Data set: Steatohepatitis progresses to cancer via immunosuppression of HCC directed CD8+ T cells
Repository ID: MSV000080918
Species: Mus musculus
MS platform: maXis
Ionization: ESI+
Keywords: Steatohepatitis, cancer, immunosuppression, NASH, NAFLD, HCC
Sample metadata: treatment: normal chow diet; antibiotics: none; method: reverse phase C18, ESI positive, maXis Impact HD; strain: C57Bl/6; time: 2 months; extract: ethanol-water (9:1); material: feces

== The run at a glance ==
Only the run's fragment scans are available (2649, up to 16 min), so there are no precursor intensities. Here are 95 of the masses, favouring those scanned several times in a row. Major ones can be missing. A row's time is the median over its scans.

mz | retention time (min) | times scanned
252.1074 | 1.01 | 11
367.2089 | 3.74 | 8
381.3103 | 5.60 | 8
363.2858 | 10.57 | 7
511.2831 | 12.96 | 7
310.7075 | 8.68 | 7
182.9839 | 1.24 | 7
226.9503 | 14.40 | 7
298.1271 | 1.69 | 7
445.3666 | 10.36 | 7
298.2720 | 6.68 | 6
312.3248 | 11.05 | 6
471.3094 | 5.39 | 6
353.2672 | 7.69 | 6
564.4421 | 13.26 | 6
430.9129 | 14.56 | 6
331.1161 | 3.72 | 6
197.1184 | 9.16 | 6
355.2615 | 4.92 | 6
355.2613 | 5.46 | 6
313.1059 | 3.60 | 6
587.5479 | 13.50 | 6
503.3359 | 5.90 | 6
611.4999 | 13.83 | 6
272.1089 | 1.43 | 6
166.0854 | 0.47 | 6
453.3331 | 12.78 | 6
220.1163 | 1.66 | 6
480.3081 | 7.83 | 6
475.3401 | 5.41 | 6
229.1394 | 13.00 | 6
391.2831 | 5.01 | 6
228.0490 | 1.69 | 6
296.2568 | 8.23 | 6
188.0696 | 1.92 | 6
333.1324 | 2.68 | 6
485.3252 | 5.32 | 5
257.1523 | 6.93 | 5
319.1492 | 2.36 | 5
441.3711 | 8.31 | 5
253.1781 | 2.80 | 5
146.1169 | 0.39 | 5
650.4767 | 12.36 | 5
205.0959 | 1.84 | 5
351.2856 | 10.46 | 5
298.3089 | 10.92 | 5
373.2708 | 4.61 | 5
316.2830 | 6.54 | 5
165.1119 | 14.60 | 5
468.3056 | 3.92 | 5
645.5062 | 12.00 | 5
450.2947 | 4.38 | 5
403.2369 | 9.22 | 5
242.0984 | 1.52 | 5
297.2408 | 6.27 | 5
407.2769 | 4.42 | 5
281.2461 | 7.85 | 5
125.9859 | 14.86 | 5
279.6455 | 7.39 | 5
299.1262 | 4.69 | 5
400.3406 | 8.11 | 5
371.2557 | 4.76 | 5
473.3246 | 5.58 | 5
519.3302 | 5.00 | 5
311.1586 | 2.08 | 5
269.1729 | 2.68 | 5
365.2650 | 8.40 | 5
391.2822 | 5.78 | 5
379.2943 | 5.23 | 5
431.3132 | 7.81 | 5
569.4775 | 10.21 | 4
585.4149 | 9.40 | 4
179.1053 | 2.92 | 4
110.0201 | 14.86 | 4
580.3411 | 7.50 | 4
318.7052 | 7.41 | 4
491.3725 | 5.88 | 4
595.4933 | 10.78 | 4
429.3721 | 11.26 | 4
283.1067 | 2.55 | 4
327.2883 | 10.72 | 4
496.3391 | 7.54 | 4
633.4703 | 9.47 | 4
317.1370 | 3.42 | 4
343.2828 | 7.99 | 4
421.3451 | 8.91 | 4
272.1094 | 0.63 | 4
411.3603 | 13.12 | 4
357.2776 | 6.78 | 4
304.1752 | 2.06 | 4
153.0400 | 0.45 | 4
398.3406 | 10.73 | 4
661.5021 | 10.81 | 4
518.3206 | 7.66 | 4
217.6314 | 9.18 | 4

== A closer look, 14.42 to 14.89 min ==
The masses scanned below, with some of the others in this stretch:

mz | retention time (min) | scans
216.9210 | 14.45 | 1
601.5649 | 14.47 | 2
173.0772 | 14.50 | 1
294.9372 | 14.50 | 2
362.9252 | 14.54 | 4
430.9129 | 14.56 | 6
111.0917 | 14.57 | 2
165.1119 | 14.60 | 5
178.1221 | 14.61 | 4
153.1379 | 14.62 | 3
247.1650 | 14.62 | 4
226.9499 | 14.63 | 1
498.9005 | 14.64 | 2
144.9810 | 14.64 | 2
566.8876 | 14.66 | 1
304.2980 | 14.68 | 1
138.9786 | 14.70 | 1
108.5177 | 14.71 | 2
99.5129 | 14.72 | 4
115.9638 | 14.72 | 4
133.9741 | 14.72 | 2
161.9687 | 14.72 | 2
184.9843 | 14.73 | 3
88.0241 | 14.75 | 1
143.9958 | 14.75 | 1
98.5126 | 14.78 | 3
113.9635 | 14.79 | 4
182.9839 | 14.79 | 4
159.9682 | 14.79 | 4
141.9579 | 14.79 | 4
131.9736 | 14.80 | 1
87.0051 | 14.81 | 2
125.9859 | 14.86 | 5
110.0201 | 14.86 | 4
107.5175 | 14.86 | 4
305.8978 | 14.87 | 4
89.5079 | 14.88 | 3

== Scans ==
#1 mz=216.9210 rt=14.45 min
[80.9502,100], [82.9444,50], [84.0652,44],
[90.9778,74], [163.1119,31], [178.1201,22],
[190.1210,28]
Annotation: Reads as salt cluster ion (C2O2ClF3Na3+). This scan alone may not settle the call.

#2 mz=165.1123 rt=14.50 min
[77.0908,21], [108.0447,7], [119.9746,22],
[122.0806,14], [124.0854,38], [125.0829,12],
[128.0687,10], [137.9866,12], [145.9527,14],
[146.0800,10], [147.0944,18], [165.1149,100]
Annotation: Formula: undetermined. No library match.

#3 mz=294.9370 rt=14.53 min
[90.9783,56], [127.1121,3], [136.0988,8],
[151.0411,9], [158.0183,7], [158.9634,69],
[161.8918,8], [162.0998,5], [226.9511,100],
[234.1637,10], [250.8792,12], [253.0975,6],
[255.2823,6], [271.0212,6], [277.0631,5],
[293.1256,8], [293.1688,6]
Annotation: Likely salt cluster ion.

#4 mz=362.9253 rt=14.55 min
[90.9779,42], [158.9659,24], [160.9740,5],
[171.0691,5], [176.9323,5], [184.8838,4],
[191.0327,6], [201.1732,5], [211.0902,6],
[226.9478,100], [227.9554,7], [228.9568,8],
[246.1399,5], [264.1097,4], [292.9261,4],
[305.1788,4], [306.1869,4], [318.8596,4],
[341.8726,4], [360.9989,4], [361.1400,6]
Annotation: Likely salt cluster ion.

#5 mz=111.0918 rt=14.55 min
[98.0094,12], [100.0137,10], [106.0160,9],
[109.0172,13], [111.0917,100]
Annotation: Best ion formula, uncertain: C6H11N2+. This scan alone may not settle the call.

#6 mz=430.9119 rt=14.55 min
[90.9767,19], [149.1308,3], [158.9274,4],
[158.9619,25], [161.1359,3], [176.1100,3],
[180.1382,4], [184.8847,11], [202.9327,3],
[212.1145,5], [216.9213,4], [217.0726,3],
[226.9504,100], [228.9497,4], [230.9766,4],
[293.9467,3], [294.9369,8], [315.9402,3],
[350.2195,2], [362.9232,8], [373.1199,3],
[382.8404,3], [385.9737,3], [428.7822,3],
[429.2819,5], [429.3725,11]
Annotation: Likely salt cluster ion.

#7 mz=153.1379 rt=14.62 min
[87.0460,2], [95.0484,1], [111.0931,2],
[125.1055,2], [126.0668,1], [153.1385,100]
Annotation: Best ion formula, uncertain: C9H17N2+.

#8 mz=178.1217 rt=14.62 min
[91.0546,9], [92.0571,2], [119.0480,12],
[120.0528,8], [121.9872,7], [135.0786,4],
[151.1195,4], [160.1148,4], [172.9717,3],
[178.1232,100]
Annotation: Best ion formula, uncertain: C11H16NO+.

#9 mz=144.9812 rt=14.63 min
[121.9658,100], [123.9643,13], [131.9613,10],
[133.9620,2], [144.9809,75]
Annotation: Likely inorganic or metal-containing ion.

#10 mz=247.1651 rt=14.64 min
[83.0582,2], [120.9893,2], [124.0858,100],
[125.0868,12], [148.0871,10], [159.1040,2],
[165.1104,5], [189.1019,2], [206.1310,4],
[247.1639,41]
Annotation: Best ion formula, uncertain: C12H19N6+. This scan alone may not settle the call.
Annotated peaks: 247.1639 C12H19N6+ (precursor); 148.0871 C8H10N3+ loss of C4H9N3; 124.0858 C6H10N3+

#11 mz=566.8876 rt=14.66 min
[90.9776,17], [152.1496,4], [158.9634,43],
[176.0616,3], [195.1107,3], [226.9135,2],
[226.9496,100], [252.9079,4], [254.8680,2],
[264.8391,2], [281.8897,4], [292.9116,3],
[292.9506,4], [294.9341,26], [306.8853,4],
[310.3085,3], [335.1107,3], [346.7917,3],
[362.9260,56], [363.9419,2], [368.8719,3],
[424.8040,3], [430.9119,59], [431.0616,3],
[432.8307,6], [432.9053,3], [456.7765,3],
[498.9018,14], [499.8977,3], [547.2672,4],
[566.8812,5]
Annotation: Likely salt cluster ion.

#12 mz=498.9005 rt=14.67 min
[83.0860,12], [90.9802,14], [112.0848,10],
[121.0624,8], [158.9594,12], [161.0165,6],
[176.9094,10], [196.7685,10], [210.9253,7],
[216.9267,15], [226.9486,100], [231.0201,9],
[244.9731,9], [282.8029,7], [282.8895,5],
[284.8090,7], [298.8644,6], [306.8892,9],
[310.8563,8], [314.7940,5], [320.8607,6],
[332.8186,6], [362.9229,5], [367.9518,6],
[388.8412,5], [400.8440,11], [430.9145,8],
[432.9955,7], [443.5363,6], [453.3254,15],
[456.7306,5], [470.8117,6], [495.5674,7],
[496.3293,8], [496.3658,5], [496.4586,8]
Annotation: Likely salt cluster ion. This scan alone may not settle the call.

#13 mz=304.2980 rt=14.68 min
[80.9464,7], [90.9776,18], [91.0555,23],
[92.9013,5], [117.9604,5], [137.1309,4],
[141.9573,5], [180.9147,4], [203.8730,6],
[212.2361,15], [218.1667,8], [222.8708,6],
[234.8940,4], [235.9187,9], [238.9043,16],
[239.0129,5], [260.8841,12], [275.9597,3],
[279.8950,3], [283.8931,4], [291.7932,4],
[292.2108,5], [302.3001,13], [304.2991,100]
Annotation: Best ion formula, uncertain: C21H38N+.

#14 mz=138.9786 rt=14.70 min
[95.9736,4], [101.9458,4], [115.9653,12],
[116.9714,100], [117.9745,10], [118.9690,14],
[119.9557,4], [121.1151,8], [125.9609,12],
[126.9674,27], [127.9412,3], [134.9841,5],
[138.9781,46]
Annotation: Likely inorganic or metal-containing ion.

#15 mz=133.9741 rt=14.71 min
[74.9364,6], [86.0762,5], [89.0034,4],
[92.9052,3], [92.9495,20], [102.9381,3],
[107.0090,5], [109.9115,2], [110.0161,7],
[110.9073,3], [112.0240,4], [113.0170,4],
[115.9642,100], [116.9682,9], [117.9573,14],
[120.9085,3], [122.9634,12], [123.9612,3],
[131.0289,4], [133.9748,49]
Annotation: Likely inorganic or metal-containing ion.

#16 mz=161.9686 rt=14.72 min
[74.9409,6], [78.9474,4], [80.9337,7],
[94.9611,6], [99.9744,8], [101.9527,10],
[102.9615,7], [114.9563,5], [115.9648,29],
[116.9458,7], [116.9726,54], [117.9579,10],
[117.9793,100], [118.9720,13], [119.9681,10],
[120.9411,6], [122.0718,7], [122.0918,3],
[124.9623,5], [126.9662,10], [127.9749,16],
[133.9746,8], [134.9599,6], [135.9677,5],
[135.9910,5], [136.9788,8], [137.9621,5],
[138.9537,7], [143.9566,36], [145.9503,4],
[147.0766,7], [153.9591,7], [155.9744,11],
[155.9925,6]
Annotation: Likely inorganic or metal-containing ion.

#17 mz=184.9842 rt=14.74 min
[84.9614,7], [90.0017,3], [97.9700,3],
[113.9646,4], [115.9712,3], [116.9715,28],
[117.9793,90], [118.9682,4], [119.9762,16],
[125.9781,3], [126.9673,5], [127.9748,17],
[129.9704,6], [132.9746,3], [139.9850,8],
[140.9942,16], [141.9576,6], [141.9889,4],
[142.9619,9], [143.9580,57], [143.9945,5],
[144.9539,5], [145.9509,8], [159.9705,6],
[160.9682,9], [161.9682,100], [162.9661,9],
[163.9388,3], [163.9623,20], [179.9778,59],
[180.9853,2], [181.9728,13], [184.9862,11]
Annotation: Likely inorganic or metal-containing ion.

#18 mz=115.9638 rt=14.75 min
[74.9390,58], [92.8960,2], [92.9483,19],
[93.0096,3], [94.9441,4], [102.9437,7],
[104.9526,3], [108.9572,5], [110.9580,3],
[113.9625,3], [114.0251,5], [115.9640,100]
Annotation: Likely inorganic or metal-containing ion.

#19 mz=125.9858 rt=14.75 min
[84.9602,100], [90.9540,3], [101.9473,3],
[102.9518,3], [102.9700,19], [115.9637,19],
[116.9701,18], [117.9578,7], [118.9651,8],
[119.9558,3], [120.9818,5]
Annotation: Likely inorganic or metal-containing ion.

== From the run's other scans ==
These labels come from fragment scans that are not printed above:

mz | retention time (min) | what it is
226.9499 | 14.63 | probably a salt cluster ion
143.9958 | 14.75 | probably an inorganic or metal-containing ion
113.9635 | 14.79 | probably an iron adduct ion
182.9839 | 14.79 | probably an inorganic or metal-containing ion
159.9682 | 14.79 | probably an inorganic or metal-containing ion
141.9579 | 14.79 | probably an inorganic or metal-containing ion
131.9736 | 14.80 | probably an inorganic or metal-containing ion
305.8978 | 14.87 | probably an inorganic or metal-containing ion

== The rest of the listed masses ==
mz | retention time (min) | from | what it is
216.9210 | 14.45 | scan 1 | probably a salt cluster ion
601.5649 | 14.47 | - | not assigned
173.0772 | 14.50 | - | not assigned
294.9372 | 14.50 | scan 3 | probably a salt cluster ion
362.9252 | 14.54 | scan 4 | probably a salt cluster ion
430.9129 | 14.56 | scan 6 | probably a salt cluster ion
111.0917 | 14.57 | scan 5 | tentatively C6H11N2+
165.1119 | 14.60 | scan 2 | not assigned
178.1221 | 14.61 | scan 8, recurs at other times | tentatively C11H16NO+ (perhaps background, or a peak's tail)
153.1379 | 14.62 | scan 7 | tentatively C9H17N2+
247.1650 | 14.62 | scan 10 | tentatively C12H19N6+
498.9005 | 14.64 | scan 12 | probably a salt cluster ion
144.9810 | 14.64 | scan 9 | probably an inorganic or metal-containing ion
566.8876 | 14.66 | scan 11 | probably a salt cluster ion
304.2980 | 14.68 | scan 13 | tentatively C21H38N+
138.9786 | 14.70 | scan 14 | probably an inorganic or metal-containing ion
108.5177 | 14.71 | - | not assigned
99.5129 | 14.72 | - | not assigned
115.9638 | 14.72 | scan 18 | probably an inorganic or metal-containing ion
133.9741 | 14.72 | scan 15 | probably an inorganic or metal-containing ion
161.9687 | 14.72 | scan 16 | probably an inorganic or metal-containing ion
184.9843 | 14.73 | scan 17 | probably an inorganic or metal-containing ion
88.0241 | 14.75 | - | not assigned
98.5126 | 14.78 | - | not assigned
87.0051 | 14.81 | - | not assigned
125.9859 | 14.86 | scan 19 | probably an inorganic or metal-containing ion
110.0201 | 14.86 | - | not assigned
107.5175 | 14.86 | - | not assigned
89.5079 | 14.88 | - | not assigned